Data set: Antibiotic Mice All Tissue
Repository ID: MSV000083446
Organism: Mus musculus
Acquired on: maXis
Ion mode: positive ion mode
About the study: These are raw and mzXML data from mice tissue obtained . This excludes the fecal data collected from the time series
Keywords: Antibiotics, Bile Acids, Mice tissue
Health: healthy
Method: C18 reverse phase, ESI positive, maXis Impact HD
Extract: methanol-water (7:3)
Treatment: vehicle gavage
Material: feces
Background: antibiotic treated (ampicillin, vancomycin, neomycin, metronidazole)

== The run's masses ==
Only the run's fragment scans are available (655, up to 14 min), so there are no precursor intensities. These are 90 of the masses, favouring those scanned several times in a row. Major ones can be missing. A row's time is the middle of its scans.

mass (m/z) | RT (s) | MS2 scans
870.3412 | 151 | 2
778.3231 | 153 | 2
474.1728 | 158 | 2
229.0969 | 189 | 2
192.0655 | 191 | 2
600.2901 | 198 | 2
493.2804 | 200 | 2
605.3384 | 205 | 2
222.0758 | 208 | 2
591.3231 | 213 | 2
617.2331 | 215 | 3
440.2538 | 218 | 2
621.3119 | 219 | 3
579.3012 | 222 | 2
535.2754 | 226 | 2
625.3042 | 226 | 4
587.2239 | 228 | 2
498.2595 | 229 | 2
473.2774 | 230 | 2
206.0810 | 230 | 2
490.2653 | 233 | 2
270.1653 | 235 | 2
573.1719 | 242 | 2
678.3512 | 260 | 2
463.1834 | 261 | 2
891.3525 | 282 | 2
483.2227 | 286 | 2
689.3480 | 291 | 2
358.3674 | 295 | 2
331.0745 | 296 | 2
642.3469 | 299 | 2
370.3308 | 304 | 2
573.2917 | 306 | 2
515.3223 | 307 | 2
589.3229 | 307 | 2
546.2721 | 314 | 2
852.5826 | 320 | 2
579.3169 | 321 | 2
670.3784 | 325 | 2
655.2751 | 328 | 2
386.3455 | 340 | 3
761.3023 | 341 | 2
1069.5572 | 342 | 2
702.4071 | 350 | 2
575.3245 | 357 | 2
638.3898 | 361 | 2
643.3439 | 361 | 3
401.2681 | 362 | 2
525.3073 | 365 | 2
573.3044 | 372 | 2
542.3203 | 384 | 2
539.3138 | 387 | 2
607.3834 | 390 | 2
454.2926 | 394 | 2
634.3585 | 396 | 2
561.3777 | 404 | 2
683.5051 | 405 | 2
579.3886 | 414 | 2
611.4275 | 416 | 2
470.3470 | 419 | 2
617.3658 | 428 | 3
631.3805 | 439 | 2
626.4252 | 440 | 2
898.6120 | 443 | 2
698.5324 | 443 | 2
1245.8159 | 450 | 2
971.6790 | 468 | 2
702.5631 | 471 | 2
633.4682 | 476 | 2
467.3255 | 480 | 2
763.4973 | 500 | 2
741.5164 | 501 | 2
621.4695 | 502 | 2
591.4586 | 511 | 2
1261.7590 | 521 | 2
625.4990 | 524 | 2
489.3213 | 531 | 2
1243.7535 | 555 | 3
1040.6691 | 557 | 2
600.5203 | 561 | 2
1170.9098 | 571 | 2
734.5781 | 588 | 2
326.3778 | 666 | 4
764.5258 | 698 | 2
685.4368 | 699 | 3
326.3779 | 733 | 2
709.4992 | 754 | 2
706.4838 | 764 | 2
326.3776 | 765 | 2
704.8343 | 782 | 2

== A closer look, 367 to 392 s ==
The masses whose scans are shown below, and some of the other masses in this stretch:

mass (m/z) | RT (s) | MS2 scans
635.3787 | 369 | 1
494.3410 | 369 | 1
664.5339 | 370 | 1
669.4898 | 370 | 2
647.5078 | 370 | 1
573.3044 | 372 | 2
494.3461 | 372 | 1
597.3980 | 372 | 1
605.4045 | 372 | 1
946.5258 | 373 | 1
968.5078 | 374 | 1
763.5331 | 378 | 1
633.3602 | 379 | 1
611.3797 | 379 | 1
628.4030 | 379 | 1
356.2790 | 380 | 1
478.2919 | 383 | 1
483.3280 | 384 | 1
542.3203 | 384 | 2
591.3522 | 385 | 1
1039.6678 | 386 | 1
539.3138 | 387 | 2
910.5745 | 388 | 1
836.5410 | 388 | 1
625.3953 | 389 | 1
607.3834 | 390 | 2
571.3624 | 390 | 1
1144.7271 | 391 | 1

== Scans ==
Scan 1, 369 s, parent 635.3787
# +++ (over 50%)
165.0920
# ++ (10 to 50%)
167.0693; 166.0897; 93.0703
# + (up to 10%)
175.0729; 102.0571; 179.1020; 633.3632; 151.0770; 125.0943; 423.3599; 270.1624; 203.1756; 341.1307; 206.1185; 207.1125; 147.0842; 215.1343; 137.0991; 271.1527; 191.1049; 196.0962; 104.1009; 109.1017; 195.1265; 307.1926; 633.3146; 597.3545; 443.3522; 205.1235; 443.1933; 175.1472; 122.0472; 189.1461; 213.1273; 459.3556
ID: By mass alone: 109.1017 C8H13+, 93.0703 C7H9+.

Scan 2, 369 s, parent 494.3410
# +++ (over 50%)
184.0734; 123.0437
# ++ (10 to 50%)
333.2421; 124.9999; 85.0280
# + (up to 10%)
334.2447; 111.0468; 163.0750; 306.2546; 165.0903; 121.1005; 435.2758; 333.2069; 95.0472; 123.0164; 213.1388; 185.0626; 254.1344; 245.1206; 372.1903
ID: By mass alone: 123.0437 C7H7O2+, 121.1005 C9H13+, 85.0280 C4H5O2+.

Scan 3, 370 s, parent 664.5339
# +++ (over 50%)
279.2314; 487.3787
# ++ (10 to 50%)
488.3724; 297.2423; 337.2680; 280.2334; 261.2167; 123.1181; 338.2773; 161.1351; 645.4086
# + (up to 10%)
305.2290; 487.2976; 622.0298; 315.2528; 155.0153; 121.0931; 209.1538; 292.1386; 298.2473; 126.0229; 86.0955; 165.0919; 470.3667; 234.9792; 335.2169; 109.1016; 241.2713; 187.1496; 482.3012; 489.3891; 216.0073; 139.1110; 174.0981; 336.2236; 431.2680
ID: Best ion formula, uncertain: C36H74NO9+. This ion alone may not settle the call.

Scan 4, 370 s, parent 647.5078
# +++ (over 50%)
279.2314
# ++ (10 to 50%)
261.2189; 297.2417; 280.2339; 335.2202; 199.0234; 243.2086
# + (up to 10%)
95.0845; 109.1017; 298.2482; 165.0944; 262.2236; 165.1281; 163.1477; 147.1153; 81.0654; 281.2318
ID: Best ion formula, uncertain: C36H71O9+.
Fragment ions:
  95.0845: C7H11+
  109.1017: C8H13+
  163.1477: C12H19+
  165.1281: C11H17O+
  199.0234: C8H7O6+
  279.2314: C18H31O2+
  297.2417: C18H33O3+
  335.2202: C20H31O4+

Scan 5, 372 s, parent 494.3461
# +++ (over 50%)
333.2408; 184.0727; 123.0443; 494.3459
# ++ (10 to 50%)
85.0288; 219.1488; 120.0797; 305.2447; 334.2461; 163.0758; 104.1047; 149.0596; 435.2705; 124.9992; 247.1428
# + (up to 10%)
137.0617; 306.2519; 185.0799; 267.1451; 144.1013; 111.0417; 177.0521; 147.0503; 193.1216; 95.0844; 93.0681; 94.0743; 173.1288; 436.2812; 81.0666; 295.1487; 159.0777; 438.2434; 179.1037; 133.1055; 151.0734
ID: By mass alone: 123.0443 C7H7O2+, 85.0288 C4H5O2+.

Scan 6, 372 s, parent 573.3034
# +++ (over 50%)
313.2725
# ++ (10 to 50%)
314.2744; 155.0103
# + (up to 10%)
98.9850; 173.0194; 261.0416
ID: Probably LPI 16:0, C25H49O12P, as [M+H]+.
Fragment ions:
  98.9850: H4O4P+
  155.0103: C3H8O5P+
  313.2725: C19H37O3+

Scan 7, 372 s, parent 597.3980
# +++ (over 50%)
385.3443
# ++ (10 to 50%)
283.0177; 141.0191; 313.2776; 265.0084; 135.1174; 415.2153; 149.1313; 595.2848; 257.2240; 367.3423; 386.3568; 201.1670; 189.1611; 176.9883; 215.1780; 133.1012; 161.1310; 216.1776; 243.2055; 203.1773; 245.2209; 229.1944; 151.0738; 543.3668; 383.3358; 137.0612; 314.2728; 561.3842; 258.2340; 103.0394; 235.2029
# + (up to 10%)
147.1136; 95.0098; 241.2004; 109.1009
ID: The ion is C33H57O9+. This scan alone may not settle the call.

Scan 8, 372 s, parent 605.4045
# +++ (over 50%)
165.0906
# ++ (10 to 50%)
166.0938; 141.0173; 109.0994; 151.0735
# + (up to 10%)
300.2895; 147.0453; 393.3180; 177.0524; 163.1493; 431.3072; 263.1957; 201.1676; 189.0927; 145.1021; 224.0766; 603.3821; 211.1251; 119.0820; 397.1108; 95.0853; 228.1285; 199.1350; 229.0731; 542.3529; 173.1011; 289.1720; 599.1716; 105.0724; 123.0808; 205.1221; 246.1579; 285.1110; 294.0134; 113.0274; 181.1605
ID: Best ion formula, uncertain: C35H57O8+. This scan alone may not settle the call.
Fragment ions:
  95.0853: C7H11+
  123.0808: C8H11O+
  141.0173: C6H5O4+
  165.0906: C10H13O2+
  205.1221: C13H17O2+
  285.1110: C17H17O4+

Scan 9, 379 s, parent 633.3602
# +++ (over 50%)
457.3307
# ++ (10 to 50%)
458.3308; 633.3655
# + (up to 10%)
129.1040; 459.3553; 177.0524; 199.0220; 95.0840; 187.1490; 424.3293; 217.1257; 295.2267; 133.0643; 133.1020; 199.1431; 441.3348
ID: Ion C33H54NaO10+, likely [M+Na]+ of C33H54O10; structure open.
Fragment ions:
  133.0643: C9H9O+
  133.1020: C10H13+
  177.0524: C8H10NaO3+
  199.0220: C6H8NaO6+
  295.2267: C18H31O3+
  457.3307: C29H45O4+ (C4H9NaO6 lost)
  633.3655: precursor

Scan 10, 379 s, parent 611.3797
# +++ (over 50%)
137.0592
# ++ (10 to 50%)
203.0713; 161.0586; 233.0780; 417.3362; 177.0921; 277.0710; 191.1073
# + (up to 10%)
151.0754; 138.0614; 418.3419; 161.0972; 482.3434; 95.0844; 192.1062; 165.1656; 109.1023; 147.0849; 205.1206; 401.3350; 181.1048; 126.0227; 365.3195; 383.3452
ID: Elutes with scan 9, and together they fit one molecule, C33H54O10, as [M+Na]+ there and [M+H]+ here. That would make the ion C33H55O10+.
Fragment ions:
  95.0844: C7H11+
  137.0592: C8H9O2+
  151.0754: C9H11O2+
  161.0586: C10H9O2+
  191.1073: C12H15O2+
  277.0710: C14H13O6+
  365.3195: C27H41+
  417.3362: C27H45O3+ (C6H10O7 lost)

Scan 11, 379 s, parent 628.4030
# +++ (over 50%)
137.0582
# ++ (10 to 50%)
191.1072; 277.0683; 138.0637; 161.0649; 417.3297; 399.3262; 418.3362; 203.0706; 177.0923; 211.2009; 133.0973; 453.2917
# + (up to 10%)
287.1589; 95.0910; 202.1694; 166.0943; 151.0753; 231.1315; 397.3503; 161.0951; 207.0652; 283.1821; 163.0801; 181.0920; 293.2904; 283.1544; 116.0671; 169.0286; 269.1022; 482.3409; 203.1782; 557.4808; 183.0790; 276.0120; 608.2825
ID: Comes out with scan 9, and together they fit one molecule, C33H54O10, as [M+Na]+ there and [M+NH4]+ here. That would make the ion C33H58NO10+.

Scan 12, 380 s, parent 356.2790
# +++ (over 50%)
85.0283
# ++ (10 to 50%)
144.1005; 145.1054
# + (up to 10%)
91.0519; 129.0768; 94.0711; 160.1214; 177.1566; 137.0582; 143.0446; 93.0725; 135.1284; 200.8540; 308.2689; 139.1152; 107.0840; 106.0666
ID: The ion is C20H38NO4+.
Fragment ions:
  85.0283: C4H5O2+

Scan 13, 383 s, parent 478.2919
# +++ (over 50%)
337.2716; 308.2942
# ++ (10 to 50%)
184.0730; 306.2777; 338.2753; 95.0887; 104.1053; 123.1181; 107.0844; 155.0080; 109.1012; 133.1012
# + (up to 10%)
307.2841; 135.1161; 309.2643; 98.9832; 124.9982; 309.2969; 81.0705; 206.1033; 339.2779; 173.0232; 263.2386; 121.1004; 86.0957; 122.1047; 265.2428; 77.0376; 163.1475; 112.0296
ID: The ion is C23H45NO7P+. This scan alone may not settle the call.

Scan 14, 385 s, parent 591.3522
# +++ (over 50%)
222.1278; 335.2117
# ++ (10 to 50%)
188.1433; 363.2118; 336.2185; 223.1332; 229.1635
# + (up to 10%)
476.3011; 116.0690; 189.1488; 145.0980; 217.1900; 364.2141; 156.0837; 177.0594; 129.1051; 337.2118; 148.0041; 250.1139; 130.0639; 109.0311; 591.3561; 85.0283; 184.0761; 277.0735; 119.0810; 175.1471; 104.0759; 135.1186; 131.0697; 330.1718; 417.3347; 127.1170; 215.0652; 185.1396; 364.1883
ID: Best ion formula, uncertain: C34H47N4O5+.
Fragment ions:
  85.0283: C4H5O2+
  119.0810: C4H11N2O2+
  131.0697: C6H11O3+
  175.1471: C13H19+
  184.0761: C12H10NO+
  185.1396: C8H17N4O+
  188.1433: C13H18N+
  215.0652: C8H11N2O5+
  217.1900: C11H25N2O2+
  222.1278: C16H16N+
  335.2117: C22H27N2O+
  336.2185: C22H28N2O+•
  337.2118: C18H29N2O4+
  591.3561: precursor

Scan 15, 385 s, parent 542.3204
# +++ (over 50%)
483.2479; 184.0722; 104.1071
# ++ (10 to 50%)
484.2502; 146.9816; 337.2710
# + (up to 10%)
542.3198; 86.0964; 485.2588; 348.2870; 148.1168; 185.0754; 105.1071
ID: Probably LPC 18:2, C26H50NO7P, as [M+Na]+.
Fragment ions:
  86.0964: C5H12N+
  104.1071: C5H14NO+
  146.9816: C2H5NaO4P+
  337.2710: C19H38NaO3+
  348.2870: C20H39NNaO2+ (C6H11O5P lost)
  483.2479: C23H41NaO7P+ (C3H9N lost)
  542.3198: precursor

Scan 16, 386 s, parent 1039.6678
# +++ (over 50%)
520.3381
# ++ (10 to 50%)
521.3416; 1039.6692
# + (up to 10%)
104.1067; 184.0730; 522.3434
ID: Comes out with scan 15, and the two masses fit one molecule, C26H50NO7P, as [M+Na]+ there and [2M+H]+ here. The ion is then C52H101N2O14P2+.

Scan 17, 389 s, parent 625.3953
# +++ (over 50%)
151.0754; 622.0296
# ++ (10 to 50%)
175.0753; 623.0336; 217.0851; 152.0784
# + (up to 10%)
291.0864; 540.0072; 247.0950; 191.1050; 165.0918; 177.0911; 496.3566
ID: Ion C34H57O10+, likely [M+H]+ of C34H56O10; structure open. Likely class: Prenol lipids.
Fragment ions:
  151.0754: C9H11O2+
  165.0918: C10H13O2+
  175.0753: C11H11O2+
  177.0911: C11H13O2+
  217.0851: C13H13O3+
  291.0864: C15H15O6+

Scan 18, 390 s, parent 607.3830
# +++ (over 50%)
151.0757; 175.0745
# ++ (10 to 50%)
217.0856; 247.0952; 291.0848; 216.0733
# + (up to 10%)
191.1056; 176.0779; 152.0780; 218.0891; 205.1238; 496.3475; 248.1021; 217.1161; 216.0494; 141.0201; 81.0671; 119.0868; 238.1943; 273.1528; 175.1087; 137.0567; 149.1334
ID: Appears at about the same time as scan 17, and the two masses fit one molecule, C34H56O10, as [M+H]+ there and [M+H-H2O]+ here. So this ion is probably C34H55O9+.
Fragment ions:
  151.0757: C9H11O2+
  175.0745: C11H11O2+
  191.1056: C12H15O2+
  217.0856: C13H13O3+
  247.0952: C14H15O4+
  291.0848: C15H15O6+

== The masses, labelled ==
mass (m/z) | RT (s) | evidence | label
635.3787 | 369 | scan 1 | unknown
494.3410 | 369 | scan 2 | unknown
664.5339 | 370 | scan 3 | tentatively C36H74NO9+
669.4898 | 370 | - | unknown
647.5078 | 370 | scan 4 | tentatively C36H71O9+
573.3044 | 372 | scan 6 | likely LPI 16:0, C25H49O12P [M+H]+
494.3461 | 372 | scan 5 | unknown
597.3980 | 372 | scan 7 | probably C33H57O9+
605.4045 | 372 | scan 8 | tentatively C35H57O8+
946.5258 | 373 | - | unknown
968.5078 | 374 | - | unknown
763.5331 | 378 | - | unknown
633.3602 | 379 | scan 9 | probably C33H54O10 [M+Na]+
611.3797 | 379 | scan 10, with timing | probably [M+H]+ of the molecule that gives 633.3602 (C33H54O10)
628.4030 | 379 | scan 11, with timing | probably [M+NH4]+ of the molecule that gives 633.3602 (C33H54O10)
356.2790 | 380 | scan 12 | C20H38NO4+
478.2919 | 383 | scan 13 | probably C23H45NO7P+
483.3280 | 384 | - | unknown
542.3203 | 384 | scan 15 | likely LPC 18:2, C26H50NO7P [M+Na]+
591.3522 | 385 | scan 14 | tentatively C34H47N4O5+
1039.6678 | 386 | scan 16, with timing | probably [2M+H]+ of the molecule that gives 542.3203 (likely LPC 18:2)
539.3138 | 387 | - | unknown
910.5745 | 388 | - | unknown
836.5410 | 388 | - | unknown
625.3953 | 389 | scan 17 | probably C34H56O10 [M+H]+
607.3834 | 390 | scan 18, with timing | probably [M+H-H2O]+ of the molecule that gives 625.3953 (C34H56O10)
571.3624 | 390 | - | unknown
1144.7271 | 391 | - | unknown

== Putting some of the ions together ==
- At 379 s, 3 masses probably come from one molecule, C33H54O10: 633.3602 [M+Na]+, 611.3797 [M+H]+ and 628.4030 [M+NH4]+.
- At 384 s, 2 masses probably come from one molecule, likely LPC 18:2 (C26H50NO7P): 542.3203 [M+Na]+ and 1039.6678 [2M+H]+.
- At 389 s, 2 masses probably come from one molecule, C34H56O10: 625.3953 [M+H]+ and 607.3834 [M+H-H2O]+.